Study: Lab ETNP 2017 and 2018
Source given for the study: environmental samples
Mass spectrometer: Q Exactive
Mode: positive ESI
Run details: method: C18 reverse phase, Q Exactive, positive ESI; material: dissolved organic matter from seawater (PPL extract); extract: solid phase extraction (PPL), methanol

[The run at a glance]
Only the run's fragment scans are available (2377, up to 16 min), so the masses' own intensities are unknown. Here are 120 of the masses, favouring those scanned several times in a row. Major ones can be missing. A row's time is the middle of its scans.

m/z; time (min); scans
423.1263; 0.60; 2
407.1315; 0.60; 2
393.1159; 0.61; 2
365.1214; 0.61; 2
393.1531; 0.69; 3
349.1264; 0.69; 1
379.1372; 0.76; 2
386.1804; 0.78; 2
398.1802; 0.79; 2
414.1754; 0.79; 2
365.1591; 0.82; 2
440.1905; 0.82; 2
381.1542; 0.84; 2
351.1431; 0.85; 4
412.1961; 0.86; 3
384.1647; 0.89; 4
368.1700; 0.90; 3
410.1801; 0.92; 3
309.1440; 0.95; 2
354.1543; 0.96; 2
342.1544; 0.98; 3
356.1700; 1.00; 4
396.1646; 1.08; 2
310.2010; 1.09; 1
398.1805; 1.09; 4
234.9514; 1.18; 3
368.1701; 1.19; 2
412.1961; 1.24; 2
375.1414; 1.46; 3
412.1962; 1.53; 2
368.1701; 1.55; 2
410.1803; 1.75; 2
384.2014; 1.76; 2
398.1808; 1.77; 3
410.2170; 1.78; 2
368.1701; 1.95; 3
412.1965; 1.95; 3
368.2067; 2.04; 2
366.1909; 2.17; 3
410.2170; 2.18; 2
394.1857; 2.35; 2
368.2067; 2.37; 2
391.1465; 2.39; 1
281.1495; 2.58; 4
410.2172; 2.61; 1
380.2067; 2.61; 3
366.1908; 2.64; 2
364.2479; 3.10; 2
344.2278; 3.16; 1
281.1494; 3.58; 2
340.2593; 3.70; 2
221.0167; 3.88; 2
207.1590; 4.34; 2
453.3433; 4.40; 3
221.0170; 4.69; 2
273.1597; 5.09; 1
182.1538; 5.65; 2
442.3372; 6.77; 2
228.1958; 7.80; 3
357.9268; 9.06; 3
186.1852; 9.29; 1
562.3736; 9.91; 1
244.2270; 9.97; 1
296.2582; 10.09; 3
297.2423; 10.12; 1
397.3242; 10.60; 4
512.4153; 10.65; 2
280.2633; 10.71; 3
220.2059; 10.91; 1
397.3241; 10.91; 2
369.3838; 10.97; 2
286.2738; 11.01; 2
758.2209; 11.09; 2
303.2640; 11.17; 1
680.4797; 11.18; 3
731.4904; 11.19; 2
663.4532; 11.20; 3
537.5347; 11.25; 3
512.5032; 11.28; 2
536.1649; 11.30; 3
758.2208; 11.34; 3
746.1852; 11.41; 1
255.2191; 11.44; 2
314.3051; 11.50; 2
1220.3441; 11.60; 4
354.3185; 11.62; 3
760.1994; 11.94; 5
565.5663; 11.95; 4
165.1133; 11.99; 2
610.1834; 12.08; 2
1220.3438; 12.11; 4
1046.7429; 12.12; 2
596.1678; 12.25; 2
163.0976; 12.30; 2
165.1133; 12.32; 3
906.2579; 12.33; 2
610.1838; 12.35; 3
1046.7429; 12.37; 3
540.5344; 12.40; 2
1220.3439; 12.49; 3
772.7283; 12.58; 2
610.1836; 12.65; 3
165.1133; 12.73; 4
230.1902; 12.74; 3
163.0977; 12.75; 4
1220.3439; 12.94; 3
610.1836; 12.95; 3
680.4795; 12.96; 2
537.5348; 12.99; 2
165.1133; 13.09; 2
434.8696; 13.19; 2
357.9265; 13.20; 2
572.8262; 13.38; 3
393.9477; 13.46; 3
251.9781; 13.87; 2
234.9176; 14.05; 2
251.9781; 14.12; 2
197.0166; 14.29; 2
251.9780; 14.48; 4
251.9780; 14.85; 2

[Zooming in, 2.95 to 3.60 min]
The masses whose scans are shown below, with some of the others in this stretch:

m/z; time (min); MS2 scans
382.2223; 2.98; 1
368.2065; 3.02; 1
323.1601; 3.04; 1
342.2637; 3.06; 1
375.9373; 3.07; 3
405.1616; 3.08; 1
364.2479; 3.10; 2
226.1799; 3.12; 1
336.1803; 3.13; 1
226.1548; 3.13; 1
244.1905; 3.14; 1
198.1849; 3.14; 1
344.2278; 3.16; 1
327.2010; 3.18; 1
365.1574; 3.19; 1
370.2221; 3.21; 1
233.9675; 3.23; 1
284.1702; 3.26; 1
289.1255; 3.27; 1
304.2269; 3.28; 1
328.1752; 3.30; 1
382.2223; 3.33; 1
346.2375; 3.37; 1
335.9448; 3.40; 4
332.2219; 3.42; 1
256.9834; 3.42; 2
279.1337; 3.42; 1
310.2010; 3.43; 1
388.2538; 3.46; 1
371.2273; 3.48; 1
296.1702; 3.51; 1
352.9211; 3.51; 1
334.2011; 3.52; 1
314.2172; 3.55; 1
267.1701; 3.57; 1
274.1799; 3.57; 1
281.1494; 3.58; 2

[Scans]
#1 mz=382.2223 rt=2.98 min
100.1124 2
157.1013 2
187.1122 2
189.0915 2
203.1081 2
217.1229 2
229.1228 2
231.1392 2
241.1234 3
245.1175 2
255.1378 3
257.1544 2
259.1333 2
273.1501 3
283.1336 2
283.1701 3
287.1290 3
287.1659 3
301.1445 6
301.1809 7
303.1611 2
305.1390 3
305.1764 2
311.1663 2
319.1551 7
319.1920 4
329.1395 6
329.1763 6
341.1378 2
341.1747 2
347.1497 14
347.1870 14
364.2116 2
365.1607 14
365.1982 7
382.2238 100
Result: Composition C20H32NO6+; not identified further. A better scan would help confirm this.

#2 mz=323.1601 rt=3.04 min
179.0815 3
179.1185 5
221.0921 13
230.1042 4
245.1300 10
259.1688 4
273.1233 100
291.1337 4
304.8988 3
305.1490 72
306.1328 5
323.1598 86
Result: Likely formula C16H22N2O5 ([M+H]+, ion C16H23N2O5+).
Fragment ions: m/z 323.1598 precursor; m/z 306.1328 C16H20NO5+; m/z 305.1490 C16H21N2O4+; m/z 273.1233 C15H17N2O3+; m/z 221.0921 C11H13N2O3+; m/z 179.1185 C10H15N2O+

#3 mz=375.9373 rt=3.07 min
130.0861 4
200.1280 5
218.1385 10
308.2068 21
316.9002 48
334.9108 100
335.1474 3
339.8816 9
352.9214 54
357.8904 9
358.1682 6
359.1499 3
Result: Reads as inorganic or metal-containing ion.

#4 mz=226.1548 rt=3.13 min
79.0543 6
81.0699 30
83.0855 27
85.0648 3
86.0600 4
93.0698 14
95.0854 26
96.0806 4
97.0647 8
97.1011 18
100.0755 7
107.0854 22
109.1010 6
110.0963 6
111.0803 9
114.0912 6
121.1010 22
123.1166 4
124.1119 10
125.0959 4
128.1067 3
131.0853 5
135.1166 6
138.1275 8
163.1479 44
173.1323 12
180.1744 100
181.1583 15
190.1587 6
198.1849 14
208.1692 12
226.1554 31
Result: Tentative composition C11H20N3O2+. This ion alone may not settle the call.

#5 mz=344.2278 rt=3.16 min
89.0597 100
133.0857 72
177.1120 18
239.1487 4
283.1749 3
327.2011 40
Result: C14H30O8, seen as [M+NH4]+; assigned to heptaethylene glycol, OCCOCCOCCOCCOCCOCCOCCO.
Fragment ions: m/z 327.2011 C14H31O8+; m/z 177.1120 C8H17O4+ (*CCOCCOCCOCCO); m/z 133.0857 C6H13O3+ (*CCOCCOCCO); m/z 89.0597 C4H9O2+ (*CCOCCO)
Chance of each structure for C14H30O8 [M+NH4]+: heptaethylene glycol, OCCOCCOCCOCCOCCOCCOCCO (96%); none of these (4%)

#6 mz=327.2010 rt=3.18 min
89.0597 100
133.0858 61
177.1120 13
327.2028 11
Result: Elutes with scan 5, and together they fit one molecule, C14H30O8, as [M+NH4]+ there and [M+H]+ here. The ion is then C14H31O8+.
Fragment ions: m/z 327.2028 precursor; m/z 177.1120 C8H17O4+; m/z 133.0858 C6H13O3+; m/z 89.0597 C4H9O2+

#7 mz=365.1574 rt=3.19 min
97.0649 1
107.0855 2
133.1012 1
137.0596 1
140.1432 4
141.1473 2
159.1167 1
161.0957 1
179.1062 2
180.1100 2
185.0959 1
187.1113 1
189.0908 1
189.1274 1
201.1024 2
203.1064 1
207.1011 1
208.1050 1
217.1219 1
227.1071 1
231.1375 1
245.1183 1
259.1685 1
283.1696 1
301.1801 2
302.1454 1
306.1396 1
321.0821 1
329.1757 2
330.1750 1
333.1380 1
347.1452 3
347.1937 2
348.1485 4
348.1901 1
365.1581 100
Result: Comes out with scan 5, and together they fit one molecule, C14H30O8, as [M+NH4]+ there and [M+K]+ here. From this scan alone: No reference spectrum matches. No confident formula. By mass alone: 161.0957 C11H13O+, 159.1167 C12H15+, 140.1432 C9H18N+, 137.0596 C8H9O2+, 133.1012 C10H13+, 107.0855 C8H11+, 97.0649 C6H9O+.

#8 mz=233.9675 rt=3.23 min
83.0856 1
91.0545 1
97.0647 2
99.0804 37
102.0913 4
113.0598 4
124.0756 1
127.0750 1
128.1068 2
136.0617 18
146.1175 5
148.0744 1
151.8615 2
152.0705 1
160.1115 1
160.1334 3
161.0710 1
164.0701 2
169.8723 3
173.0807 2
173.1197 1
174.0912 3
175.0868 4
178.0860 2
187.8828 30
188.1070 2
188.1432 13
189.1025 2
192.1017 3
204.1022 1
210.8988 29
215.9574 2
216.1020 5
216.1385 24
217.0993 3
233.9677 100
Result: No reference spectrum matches. No confident formula.

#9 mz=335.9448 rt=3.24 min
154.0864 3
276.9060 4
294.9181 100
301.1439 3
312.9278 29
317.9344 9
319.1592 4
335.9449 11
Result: Reads as inorganic or metal-containing ion.

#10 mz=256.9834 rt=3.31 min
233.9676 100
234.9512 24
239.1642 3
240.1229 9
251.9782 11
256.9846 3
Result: Reads as inorganic or metal-containing ion.

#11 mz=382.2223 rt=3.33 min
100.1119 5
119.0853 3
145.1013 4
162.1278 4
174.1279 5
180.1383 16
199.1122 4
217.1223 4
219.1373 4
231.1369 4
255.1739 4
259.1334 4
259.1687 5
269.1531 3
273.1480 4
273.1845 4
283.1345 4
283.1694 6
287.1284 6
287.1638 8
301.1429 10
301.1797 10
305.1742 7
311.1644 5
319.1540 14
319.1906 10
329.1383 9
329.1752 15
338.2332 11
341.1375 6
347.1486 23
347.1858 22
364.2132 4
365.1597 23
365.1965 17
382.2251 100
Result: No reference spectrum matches. No confident formula. Mass differences fit NH3 to 365.1965, H2O + NH3 to 347.1858, CO2 to 338.2332. By mass alone: 174.1279 C12H16N+, 162.1278 C11H16N+, 145.1013 C11H13+, 119.0853 C9H11+, 100.1119 C6H14N+.

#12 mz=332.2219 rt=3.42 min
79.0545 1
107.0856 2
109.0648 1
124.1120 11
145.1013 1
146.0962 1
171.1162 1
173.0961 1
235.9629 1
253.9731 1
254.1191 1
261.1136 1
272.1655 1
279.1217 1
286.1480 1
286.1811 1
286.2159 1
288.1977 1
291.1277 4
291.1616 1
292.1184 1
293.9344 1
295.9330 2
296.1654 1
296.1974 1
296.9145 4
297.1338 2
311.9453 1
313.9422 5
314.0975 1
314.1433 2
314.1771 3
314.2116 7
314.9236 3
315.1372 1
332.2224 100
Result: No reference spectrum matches. No confident formula. Mass differences fit H2O to 314.2116, C2H6O to 286.1811. By mass alone: 146.0962 C10H12N+, 145.1013 C11H13+, 124.1120 C8H14N+, 109.0648 C7H9O+, 107.0856 C8H11+, 79.0545 C6H7+.

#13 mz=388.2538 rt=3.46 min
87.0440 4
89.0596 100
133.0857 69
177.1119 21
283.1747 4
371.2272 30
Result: C16H34O9, seen as [M+NH4]+; assigned to Octaethylene glycol, OCCOCCOCCOCCOCCOCCOCCOCCO. Likely class: Organooxygen compounds.
Fragment ions: m/z 371.2272 C16H35O9+; m/z 177.1119 C8H17O4+ (*CCOCCOCCOCCO); m/z 133.0857 C6H13O3+ (*CCOCCOCCO); m/z 89.0596 C4H9O2+ (*CCOCCO)
Chance of each structure for C16H34O9 [M+NH4]+: Octaethylene glycol, OCCOCCOCCOCCOCCOCCOCCOCCO (91%); none of these (9%)

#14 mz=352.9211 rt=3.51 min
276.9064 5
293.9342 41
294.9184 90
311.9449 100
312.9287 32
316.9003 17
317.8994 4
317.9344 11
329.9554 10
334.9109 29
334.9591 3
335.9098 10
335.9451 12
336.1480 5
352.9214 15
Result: Reads as inorganic or metal-containing ion.

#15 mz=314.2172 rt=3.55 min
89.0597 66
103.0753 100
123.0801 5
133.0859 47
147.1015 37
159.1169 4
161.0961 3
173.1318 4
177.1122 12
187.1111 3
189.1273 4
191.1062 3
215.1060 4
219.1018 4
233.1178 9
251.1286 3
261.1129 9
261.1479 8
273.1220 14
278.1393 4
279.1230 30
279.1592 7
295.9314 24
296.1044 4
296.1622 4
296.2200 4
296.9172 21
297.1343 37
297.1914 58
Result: Likely formula C13H28O7 ([M+NH4]+, ion C13H32NO7+).
Fragment ions: m/z 297.1914 C13H29O7+; m/z 147.1015 C7H15O3+; m/z 133.0859 C6H13O3+; m/z 123.0801 C8H11O+; m/z 103.0753 C5H11O2+; m/z 89.0597 C4H9O2+
Chance of each structure for C13H28O7 [M+NH4]+: hexaethylene glycol monomethyl ether, COCCOCCOCCOCCOCCOCCO (46%); none of these (54%)

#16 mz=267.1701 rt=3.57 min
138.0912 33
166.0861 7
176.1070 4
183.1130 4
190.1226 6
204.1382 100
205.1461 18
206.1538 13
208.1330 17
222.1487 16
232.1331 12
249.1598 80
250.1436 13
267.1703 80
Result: Composition C14H23N2O3+; not identified further.
Fragment ions: m/z 267.1703 precursor; m/z 250.1436 C14H20NO3+; m/z 249.1598 C14H21N2O2+; m/z 232.1331 C14H18NO2+; m/z 222.1487 C13H20NO2+; m/z 208.1330 C12H18NO2+; m/z 206.1538 C13H20NO+; m/z 205.1461 C13H19NO+•; m/z 204.1382 C13H18NO+; m/z 190.1226 C12H16NO+; m/z 183.1130 C9H15N2O2+; m/z 166.0861 C9H12NO2+; m/z 138.0912 C8H12NO+

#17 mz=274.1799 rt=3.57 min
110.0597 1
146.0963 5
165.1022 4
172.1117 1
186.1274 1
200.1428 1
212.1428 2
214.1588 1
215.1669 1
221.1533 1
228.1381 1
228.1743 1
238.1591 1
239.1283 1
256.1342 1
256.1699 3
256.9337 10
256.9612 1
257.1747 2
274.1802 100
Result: Likely formula C17H23NO2 ([M+H]+, ion C17H24NO2+).

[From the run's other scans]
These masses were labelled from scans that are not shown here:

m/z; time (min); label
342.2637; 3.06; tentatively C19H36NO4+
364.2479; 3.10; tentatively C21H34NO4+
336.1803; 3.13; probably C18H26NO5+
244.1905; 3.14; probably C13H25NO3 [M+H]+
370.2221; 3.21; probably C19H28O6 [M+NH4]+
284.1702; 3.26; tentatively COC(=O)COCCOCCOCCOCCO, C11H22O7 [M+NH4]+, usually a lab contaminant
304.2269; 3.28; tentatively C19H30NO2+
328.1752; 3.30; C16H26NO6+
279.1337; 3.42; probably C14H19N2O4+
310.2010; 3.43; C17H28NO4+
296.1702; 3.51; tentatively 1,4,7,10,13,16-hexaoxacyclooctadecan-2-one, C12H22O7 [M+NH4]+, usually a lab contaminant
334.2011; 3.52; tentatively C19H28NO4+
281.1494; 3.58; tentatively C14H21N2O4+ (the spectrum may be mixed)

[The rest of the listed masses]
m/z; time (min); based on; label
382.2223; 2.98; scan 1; probably C20H32NO6+
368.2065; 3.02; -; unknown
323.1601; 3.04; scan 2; probably C16H22N2O5 [M+H]+
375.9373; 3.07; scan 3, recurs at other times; probably an inorganic or metal-containing ion (perhaps background, or a peak's tail)
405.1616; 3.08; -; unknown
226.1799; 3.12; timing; probably [M+H-H2O]+ of the molecule that gives 244.1905 (C13H25NO3)
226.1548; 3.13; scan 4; tentatively C11H20N3O2+
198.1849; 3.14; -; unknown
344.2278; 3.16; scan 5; heptaethylene glycol, C14H30O8 [M+NH4]+, usually a lab contaminant
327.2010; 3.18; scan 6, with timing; probably [M+H]+ of the molecule that gives 344.2278 (heptaethylene glycol), usually a lab contaminant
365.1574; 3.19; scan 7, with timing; probably [M+K]+ of the molecule that gives 344.2278 (heptaethylene glycol), usually a lab contaminant
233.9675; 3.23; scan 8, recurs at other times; unknown (perhaps background, or a peak's tail)
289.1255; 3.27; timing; probably [M+Na]+ of the molecule that gives 284.1702 (tentatively COC(=O)COCCOCCOCCOCCO), usually a lab contaminant
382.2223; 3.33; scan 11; unknown
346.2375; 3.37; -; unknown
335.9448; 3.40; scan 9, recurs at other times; probably an inorganic or metal-containing ion (perhaps background, or a peak's tail)
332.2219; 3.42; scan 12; unknown
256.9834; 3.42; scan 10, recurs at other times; probably an inorganic or metal-containing ion (perhaps background, or a peak's tail)
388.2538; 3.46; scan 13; Octaethylene glycol, C16H34O9 [M+NH4]+, usually a lab contaminant
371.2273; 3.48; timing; probably [M+H]+ of the molecule that gives 388.2538 (Octaethylene glycol), usually a lab contaminant
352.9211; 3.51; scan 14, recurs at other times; probably an inorganic or metal-containing ion (perhaps background, or a peak's tail)
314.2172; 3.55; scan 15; probably C13H28O7 [M+NH4]+
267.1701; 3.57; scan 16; C14H23N2O3+
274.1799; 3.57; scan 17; probably C17H23NO2 [M+H]+

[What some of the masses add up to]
- At 3.14 min, 2 masses probably come from one molecule, C13H25NO3: 244.1905 [M+H]+ and 226.1799 [M+H-H2O]+.
- At 3.16 min, 3 masses probably come from one molecule, heptaethylene glycol (C14H30O8), usually a lab contaminant: 344.2278 [M+NH4]+, 327.2010 [M+H]+ and 365.1574 [M+K]+.
- At 3.26 min, 2 masses probably come from one molecule, tentatively COC(=O)COCCOCCOCCOCCO (C11H22O7), usually a lab contaminant: 284.1702 [M+NH4]+ and 289.1255 [M+Na]+.
- At 3.46 min, 2 masses probably come from one molecule, Octaethylene glycol (C16H34O9), usually a lab contaminant: 388.2538 [M+NH4]+ and 371.2273 [M+H]+.